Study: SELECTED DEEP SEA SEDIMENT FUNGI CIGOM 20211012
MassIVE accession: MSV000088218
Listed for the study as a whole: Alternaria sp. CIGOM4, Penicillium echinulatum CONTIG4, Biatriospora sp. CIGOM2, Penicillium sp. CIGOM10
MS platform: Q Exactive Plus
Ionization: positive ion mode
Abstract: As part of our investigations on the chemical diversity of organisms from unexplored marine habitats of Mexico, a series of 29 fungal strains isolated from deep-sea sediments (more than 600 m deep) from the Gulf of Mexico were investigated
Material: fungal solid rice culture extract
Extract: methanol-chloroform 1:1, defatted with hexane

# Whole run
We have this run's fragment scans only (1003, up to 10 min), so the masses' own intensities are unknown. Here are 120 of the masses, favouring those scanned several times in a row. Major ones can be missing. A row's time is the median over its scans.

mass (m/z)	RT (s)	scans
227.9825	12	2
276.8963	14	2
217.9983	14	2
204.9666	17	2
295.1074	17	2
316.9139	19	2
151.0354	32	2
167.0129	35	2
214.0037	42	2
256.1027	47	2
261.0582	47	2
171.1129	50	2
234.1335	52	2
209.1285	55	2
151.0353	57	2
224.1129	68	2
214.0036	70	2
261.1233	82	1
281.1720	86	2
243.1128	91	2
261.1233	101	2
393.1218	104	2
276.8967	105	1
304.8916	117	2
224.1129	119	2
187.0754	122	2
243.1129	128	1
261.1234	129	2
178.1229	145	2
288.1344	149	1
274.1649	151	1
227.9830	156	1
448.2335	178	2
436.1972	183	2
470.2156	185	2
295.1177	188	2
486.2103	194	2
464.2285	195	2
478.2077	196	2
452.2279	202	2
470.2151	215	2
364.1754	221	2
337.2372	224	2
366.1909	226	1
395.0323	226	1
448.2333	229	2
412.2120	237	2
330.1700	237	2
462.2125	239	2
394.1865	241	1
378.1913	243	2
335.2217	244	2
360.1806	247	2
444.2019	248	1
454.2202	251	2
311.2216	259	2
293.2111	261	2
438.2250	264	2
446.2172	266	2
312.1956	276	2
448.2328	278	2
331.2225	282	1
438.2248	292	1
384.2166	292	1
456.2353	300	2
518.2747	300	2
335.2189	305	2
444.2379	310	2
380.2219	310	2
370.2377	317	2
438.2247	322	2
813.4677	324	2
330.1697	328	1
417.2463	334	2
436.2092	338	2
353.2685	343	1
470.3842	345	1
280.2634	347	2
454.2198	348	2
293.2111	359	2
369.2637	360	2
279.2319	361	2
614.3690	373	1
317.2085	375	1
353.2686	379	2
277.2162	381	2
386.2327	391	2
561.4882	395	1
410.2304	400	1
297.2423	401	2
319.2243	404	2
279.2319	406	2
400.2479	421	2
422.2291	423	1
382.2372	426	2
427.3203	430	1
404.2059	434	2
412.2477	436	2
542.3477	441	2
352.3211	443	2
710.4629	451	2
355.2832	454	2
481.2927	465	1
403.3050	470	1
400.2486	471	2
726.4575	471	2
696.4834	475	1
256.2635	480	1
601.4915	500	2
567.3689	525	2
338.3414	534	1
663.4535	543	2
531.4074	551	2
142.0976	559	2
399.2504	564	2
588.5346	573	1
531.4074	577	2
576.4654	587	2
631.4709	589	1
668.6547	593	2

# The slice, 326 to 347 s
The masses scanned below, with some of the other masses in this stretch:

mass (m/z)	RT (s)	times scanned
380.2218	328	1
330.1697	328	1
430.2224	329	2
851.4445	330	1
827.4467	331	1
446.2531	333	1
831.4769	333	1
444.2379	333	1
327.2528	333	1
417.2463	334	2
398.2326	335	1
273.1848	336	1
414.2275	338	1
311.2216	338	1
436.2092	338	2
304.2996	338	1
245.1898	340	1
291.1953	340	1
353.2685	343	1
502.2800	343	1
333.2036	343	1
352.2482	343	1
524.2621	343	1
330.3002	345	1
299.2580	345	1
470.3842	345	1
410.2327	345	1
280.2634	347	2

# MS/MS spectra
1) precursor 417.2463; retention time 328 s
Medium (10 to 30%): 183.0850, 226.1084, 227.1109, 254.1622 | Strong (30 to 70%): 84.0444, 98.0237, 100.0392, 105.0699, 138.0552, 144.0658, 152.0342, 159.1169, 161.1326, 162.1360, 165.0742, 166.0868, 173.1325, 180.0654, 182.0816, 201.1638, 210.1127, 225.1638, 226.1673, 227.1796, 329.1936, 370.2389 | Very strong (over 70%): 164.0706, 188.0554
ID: Low-mass fragments fit 173.1325 C13H17+, 166.0868 C9H12NO2+, 144.0658 C6H10NO3+, 138.0552 C7H8NO2+, 105.0699 C8H9+, 100.0392 C4H6NO2+, 98.0237 C4H4NO2+, 84.0444 C4H6NO+. Often a marker: 84.0444 (glutamate or glutamine fragment); isomers are possible.

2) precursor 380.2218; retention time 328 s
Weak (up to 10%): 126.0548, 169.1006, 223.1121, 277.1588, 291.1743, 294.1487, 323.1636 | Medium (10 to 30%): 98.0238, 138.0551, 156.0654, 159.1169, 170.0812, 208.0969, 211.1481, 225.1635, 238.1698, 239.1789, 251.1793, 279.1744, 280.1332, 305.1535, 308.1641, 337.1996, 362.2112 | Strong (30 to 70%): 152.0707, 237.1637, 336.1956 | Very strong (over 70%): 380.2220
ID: The ion is C24H30NO3+. Estimated probability 0.97.
Peak assignments: 98.0238: C4H4NO2+ | 126.0548: C6H8NO2+ | 138.0551: C7H8NO2+ | 152.0707: C8H10NO2+ | 156.0654: C7H10NO3+ | 169.1006: C13H13+ | 170.0812: C8H12NO3+ | 208.0969: C11H14NO3+ | 211.1481: C16H19+ | 223.1121: C16H15O+ | 225.1635: C17H21+ | 237.1637: C18H21+ | 239.1789: C18H23+ | 251.1793: C19H23+ | 277.1588: C20H21O+ | 279.1744: C20H23O+ | 280.1332: C18H18NO2+ | 291.1743: C21H23O+ | 294.1487: C19H20NO2+ | 305.1535: C21H21O2+ | 308.1641: C20H22NO2+ | 323.1636: C21H23O3+ | 336.1956: C22H26NO2+ | 362.2112: C24H28NO2+ | 380.2220: C24H30NO3+ precursor

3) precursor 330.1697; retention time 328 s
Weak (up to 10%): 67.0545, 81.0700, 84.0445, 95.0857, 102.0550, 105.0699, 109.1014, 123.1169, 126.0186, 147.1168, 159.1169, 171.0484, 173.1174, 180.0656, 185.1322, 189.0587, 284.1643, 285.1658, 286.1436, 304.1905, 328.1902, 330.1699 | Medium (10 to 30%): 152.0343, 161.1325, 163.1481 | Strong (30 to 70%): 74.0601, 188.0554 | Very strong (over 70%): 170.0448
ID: Ion C19H24NO4+, likely [M+H]+ of C19H23NO4; structure open. Estimated probability 0.80.
Peak assignments: 67.0545: C5H7+ | 74.0601: C3H8NO+ | 81.0700: C6H9+ | 84.0445: C4H6NO+ | 102.0550: C4H8NO2+ | 105.0699: C8H9+ | 109.1014: C8H13+ | 123.1169: C9H15+ | 126.0186: C5H4NO3+ | 152.0343: C7H6NO3+ | 163.1481: C12H19+ | 170.0448: C7H8NO4+ | 284.1643: C18H22NO2+ | 286.1436: C17H20NO3+ | 330.1699: C19H24NO4+ precursor

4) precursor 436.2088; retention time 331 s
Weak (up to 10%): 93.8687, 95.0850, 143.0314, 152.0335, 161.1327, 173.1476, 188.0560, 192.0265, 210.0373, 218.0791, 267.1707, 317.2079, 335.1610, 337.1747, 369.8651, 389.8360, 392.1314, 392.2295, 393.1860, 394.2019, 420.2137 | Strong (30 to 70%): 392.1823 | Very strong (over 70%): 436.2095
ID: Ion C24H31NNaO5+, likely [M+Na]+ of C24H31NO5; structure open. Estimated probability 0.84.
Peak assignments: 210.0373: C7H9NNaO5+ | 392.1823: C22H27NNaO4+ | 436.2095: C24H31NNaO5+ precursor

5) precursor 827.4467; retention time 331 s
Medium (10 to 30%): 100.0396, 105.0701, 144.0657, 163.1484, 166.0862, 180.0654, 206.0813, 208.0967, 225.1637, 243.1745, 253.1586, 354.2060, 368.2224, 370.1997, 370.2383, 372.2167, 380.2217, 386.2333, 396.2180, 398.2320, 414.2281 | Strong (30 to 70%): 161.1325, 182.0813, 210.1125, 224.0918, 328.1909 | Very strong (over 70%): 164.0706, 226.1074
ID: Low-mass fragments fit 163.1484 C12H19+, 144.0657 C6H10NO3+, 105.0701 C8H9+, 100.0396 C4H6NO2+.

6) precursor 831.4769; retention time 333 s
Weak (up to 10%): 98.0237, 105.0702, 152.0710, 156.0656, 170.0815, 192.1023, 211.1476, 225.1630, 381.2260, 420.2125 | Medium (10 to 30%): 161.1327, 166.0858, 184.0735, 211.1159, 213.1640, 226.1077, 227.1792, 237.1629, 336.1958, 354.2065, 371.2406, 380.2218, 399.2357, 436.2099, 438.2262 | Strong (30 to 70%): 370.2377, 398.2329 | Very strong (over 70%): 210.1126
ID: Tentative composition C48H67N2O10+. Estimated probability 0.60.
Peak assignments: 98.0237: C4H4NO2+ | 105.0702: C8H9+ | 152.0710: C8H10NO2+ | 156.0656: C7H10NO3+ | 166.0858: C9H12NO2+ | 170.0815: C8H12NO3+ | 192.1023: C11H14NO2+ | 210.1126: C11H16NO3+ | 211.1476: C16H19+ | 213.1640: C16H21+ | 225.1630: C17H21+ | 226.1077: C11H16NO4+ | 227.1792: C17H23+ | 336.1958: C22H26NO2+ | 354.2065: C22H28NO3+ | 370.2377: C23H32NO3+ | 380.2218: C24H30NO3+ | 398.2329: C24H32NO4+ | 436.2099: C23H32O8+• | 438.2262: C26H32NO5+

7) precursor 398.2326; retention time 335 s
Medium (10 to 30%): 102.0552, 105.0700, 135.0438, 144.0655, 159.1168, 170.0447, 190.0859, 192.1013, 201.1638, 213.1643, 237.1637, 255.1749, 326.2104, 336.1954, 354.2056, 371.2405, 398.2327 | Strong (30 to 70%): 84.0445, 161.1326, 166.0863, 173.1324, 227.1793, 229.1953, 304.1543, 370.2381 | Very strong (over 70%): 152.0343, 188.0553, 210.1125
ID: Ion C24H32NO4+, likely [M+H]+ of C24H31NO4; structure open. Estimated probability 0.87.
Peak assignments: 84.0445: C4H6NO+ | 102.0552: C4H8NO2+ | 105.0700: C8H9+ | 135.0438: C8H7O2+ | 144.0655: C6H10NO3+ | 152.0343: C7H6NO3+ | 166.0863: C9H12NO2+ | 170.0447: C7H8NO4+ | 173.1324: C13H17+ | 190.0859: C11H12NO2+ | 192.1013: C11H14NO2+ | 201.1638: C15H21+ | 210.1125: C11H16NO3+ | 213.1643: C16H21+ | 227.1793: C17H23+ | 229.1953: C17H25+ | 237.1637: C18H21+ | 255.1749: C18H23O+ | 304.1543: C17H22NO4+ | 336.1954: C22H26NO2+ | 354.2056: C22H28NO3+ | 370.2381: C23H32NO3+ | 398.2327: C24H32NO4+ precursor
Chance of each structure for C24H31NO4 [M+H]+: Altercrasin E, CC=CC1C=C2C=CC3CC(C)CCC3C2(C)C(=O)C12C(=O)NC(C(C)O)C2=O 15% | CC=CC=CC1C=CC2CC(C)C=CC2C1(C)C(O)=C1C(=O)NC(C(C)O)C1=O (in silico) 10% | not listed 75%

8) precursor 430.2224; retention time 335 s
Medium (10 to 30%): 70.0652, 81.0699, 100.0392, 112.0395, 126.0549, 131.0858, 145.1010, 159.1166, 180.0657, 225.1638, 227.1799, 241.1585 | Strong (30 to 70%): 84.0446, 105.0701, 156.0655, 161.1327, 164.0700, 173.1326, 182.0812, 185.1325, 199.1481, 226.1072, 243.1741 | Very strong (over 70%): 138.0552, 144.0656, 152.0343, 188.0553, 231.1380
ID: Ion C24H32NO6+, likely [M+H]+ of C24H31NO6; structure open. Estimated probability 0.94.
Peak assignments: 70.0652: C4H8N+ | 81.0699: C6H9+ | 84.0446: C4H6NO+ | 100.0392: C4H6NO2+ | 105.0701: C8H9+ | 112.0395: C5H6NO2+ | 126.0549: C6H8NO2+ | 131.0858: C10H11+ | 138.0552: C7H8NO2+ | 144.0656: C6H10NO3+ | 145.1010: C11H13+ | 152.0343: C7H6NO3+ | 156.0655: C7H10NO3+ | 164.0700: C9H10NO2+ | 173.1326: C13H17+ | 180.0657: C9H10NO3+ | 182.0812: C9H12NO3+ | 185.1325: C14H17+ | 188.0553: C7H10NO5+ | 199.1481: C15H19+ | 225.1638: C17H21+ | 226.1072: C11H16NO4+ | 227.1799: C17H23+ | 231.1380: C15H19O2+ | 241.1585: C17H21O+ | 243.1741: C17H23O+

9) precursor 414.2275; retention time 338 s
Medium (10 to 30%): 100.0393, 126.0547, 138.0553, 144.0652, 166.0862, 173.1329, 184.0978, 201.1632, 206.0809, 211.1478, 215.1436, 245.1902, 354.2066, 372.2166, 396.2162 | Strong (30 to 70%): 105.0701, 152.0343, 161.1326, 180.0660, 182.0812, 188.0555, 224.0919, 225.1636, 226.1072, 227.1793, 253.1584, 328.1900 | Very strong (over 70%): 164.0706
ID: Ion C24H32NO5+, likely [M+H]+ of C24H31NO5; structure open. Estimated probability 0.82.
Peak assignments: 100.0393: C4H6NO2+ | 105.0701: C8H9+ | 126.0547: C6H8NO2+ | 138.0553: C7H8NO2+ | 144.0652: C6H10NO3+ | 152.0343: C7H6NO3+ | 164.0706: C9H10NO2+ | 166.0862: C9H12NO2+ | 173.1329: C13H17+ | 180.0660: C9H10NO3+ | 182.0812: C9H12NO3+ | 184.0978: C9H14NO3+ | 188.0555: C7H10NO5+ | 201.1632: C15H21+ | 206.0809: C11H12NO3+ | 211.1478: C16H19+ | 215.1436: C15H19O+ | 224.0919: C11H14NO4+ | 225.1636: C17H21+ | 226.1072: C11H16NO4+ | 227.1793: C17H23+ | 245.1902: C17H25O+ | 253.1584: C18H21O+ | 328.1900: C20H26NO3+ | 354.2066: C22H28NO3+ | 372.2166: C22H30NO4+ | 396.2162: C24H30NO4+

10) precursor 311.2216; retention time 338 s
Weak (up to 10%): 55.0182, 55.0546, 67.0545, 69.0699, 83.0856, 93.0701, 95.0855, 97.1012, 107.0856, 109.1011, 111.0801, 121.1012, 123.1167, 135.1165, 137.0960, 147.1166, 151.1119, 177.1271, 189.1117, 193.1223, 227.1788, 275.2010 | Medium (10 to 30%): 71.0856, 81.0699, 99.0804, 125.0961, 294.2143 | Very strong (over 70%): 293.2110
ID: The ion is C18H31O4+. Estimated probability 1.00.
Peak assignments: 55.0182: C3H3O+ | 55.0546: C4H7+ | 67.0545: C5H7+ | 69.0699: C5H9+ | 71.0856: C5H11+ | 81.0699: C6H9+ | 83.0856: C6H11+ | 93.0701: C7H9+ | 95.0855: C7H11+ | 97.1012: C7H13+ | 99.0804: C6H11O+ | 107.0856: C8H11+ | 109.1011: C8H13+ | 121.1012: C9H13+ | 125.0961: C8H13O+ | 135.1165: C10H15+ | 151.1119: C10H15O+ | 193.1223: C12H17O2+ | 275.2010: C18H27O2+ | 293.2110: C18H29O3+

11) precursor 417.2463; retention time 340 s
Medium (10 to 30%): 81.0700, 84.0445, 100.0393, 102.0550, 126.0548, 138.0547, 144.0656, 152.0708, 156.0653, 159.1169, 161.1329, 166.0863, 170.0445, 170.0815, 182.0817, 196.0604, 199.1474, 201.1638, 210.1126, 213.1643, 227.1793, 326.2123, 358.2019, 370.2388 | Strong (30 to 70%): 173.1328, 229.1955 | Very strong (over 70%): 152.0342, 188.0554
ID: Tentative composition C24H34NO5+. What was isolated is the M+1 isotope of that ion. Estimated probability 0.73.

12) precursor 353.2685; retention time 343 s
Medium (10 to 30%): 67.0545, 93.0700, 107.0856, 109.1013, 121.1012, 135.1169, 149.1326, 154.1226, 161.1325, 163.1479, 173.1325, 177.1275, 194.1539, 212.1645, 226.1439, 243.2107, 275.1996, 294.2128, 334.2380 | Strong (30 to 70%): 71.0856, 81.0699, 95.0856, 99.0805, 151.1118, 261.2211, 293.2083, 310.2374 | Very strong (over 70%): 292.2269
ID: The ion is C21H37O4+. Estimated probability 1.00.
Peak assignments: 67.0545: C5H7+ | 71.0856: C5H11+ | 81.0699: C6H9+ | 93.0700: C7H9+ | 95.0856: C7H11+ | 99.0805: C6H11O+ | 107.0856: C8H11+ | 109.1013: C8H13+ | 121.1012: C9H13+ | 135.1169: C10H15+ | 149.1326: C11H17+ | 151.1118: C10H15O+ | 163.1479: C12H19+ | 173.1325: C13H17+ | 177.1275: C12H17O+ | 243.2107: C18H27+ | 261.2211: C18H29O+

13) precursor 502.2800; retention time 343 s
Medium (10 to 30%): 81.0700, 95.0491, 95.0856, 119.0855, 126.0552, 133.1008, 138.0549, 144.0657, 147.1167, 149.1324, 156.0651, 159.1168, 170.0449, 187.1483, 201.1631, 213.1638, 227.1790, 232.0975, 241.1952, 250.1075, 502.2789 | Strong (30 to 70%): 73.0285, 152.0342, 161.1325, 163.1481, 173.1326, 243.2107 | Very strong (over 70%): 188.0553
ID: Tentative composition C28H40NO7+. Estimated probability 0.78.
Peak assignments: 73.0285: C3H5O2+ | 81.0700: C6H9+ | 95.0491: C6H7O+ | 95.0856: C7H11+ | 119.0855: C9H11+ | 133.1008: C10H13+ | 147.1167: C11H15+ | 149.1324: C11H17+ | 152.0342: C7H6NO3+ | 156.0651: C7H10NO3+ | 163.1481: C12H19+ | 170.0449: C7H8NO4+ | 173.1326: C13H17+ | 187.1483: C14H19+ | 188.0553: C7H10NO5+ | 201.1631: C15H21+ | 213.1638: C16H21+ | 227.1790: C17H23+ | 232.0975: C13H14NO3+ | 241.1952: C18H25+ | 243.2107: C18H27+ | 250.1075: C13H16NO4+ | 502.2789: C28H40NO7+ precursor

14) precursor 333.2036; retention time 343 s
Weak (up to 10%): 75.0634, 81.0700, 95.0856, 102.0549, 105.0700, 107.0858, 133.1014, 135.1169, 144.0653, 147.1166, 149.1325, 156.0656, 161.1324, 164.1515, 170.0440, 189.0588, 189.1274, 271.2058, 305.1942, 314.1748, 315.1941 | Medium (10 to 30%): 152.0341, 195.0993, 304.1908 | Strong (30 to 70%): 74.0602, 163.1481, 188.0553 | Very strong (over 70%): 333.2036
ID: The ion is C18H30NaO4+. Another ion of the same compound would help confirm this.

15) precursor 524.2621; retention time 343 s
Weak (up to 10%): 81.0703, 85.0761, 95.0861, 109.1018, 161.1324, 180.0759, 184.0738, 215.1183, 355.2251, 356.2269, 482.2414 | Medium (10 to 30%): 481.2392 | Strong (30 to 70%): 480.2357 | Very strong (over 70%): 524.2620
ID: Tentative composition C28H39NNaO7+. Another ion of the same compound would help confirm this. Estimated probability 0.77.
Peak assignments: 355.2251: C21H32NaO3+ | 480.2357: C26H35NNaO6+ | 524.2620: C28H39NNaO7+ precursor

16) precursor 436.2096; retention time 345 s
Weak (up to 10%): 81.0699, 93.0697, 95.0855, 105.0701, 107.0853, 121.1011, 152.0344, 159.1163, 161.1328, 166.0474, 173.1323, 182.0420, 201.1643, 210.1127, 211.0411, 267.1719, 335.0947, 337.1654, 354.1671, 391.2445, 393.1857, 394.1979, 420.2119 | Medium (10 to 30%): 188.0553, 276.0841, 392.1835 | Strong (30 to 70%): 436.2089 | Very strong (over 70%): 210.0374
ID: Ion C24H29F3NO3+, likely [M+H]+ of C24H28F3NO3; structure open. Estimated probability 0.75.
Peak assignments: 81.0699: C6H9+ | 93.0697: C7H9+ | 95.0855: C7H11+ | 105.0701: C8H9+ | 107.0853: C8H11+ | 121.1011: C9H13+ | 152.0344: C7H6NO3+ | 173.1323: C13H17+ | 210.0374: C7H7F3NO3+ | 210.1127: C11H16NO3+ | 392.1835: C22H25F3NO2+ | 394.1979: C22H27F3NO2+ | 436.2089: C24H29F3NO3+ precursor
Chance of each structure for C24H28F3NO3 [M+H]+: CC1CCC2C(C)(C)C(=O)CCC23Oc2c(cc(C(F)(F)F)c4c2CNC4=O)CC13C 38% | not listed 62%

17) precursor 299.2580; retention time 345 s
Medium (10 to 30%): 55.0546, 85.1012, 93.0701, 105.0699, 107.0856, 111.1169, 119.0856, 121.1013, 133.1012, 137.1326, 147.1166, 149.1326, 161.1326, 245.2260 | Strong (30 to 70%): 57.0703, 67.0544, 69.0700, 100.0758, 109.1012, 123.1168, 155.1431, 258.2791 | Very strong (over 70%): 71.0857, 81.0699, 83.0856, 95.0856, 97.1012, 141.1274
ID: Ion C18H35O3+, likely [M+H]+ of C18H34O3; structure open. Estimated probability 0.84. Likely class: Fatty Acyls.
Peak assignments: 55.0546: C4H7+ | 57.0703: C4H9+ | 67.0544: C5H7+ | 69.0700: C5H9+ | 71.0857: C5H11+ | 81.0699: C6H9+ | 83.0856: C6H11+ | 85.1012: C6H13+ | 93.0701: C7H9+ | 95.0856: C7H11+ | 97.1012: C7H13+ | 105.0699: C8H9+ | 107.0856: C8H11+ | 109.1012: C8H13+ | 111.1169: C8H15+ | 119.0856: C9H11+ | 121.1013: C9H13+ | 123.1168: C9H15+ | 133.1012: C10H13+ | 137.1326: C10H17+ | 141.1274: C9H17O+ | 147.1166: C11H15+ | 149.1326: C11H17+ | 155.1431: C10H19O+ | 245.2260: C18H29+

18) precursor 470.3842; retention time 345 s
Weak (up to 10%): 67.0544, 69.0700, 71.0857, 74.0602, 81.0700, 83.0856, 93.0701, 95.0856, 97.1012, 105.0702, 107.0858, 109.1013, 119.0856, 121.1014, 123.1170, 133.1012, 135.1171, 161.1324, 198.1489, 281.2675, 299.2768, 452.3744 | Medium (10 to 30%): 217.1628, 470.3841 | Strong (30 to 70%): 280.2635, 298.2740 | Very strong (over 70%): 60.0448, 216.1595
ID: A weak lead: Cer 27:2;O4, C27H51NO5, [M+H]+. Estimated probability 0.58.
Peak assignments: 60.0448: C2H6NO+ | 67.0544: C5H7+ | 69.0700: C5H9+ | 81.0700: C6H9+ | 83.0856: C6H11+ | 95.0856: C7H11+ | 97.1012: C7H13+ | 109.1013: C8H13+ | 121.1014: C9H13+ | 198.1489: C11H20NO2+ | 216.1595: C11H22NO3+ | 280.2635: C18H34NO+ | 298.2740: C18H36NO2+ | 452.3744: C27H50NO4+ | 470.3841: C27H52NO5+ precursor

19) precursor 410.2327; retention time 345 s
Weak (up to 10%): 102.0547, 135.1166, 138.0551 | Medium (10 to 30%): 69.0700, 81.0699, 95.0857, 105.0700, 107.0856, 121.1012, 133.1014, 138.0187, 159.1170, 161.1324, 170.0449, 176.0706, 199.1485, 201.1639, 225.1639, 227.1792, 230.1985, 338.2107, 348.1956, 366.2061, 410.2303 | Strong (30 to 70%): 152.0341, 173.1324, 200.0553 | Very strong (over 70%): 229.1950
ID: Tentative composition C25H32NO4+. Another ion of the same compound would help confirm this. Estimated probability 0.90.
Peak assignments: 69.0700: C5H9+ | 81.0699: C6H9+ | 95.0857: C7H11+ | 102.0547: C4H8NO2+ | 105.0700: C8H9+ | 107.0856: C8H11+ | 121.1012: C9H13+ | 133.1014: C10H13+ | 135.1166: C10H15+ | 138.0187: C6H4NO3+ | 138.0551: C7H8NO2+ | 152.0341: C7H6NO3+ | 170.0449: C7H8NO4+ | 173.1324: C13H17+ | 176.0706: C10H10NO2+ | 199.1485: C15H19+ | 201.1639: C15H21+ | 225.1639: C17H21+ | 227.1792: C17H23+ | 229.1950: C17H25+ | 338.2107: C22H28NO2+ | 348.1956: C23H26NO2+ | 366.2061: C23H28NO3+ | 410.2303: C25H32NO4+ precursor

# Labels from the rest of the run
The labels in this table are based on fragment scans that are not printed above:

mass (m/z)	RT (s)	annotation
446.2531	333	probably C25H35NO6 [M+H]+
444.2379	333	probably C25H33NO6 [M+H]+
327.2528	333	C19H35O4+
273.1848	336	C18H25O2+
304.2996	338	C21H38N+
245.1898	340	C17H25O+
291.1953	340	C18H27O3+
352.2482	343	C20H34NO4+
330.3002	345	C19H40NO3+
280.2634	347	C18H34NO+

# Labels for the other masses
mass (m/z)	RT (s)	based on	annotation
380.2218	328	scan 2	C24H30NO3+
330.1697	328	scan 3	probably C19H23NO4 [M+H]+
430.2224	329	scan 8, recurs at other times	probably C24H31NO6 [M+H]+ (perhaps background, or a peak's tail)
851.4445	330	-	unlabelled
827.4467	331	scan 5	unlabelled
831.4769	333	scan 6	tentatively C48H67N2O10+
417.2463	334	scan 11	perhaps an isotope peak of C24H34NO5+
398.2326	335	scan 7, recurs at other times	probably C24H31NO4 [M+H]+ (perhaps background, or a peak's tail)
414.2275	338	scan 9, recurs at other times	probably C24H31NO5 [M+H]+ (perhaps background, or a peak's tail)
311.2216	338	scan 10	C18H31O4+
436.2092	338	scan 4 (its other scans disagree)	probably C24H31NO5 [M+Na]+
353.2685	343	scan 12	C21H37O4+
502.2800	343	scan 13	tentatively C28H40NO7+
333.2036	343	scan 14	probably C18H30NaO4+
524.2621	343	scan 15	tentatively C28H39NNaO7+
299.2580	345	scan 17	probably C18H34O3 [M+H]+
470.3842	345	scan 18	tentatively Cer 27:2;O4, C27H51NO5 [M+H]+
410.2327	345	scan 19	tentatively C25H32NO4+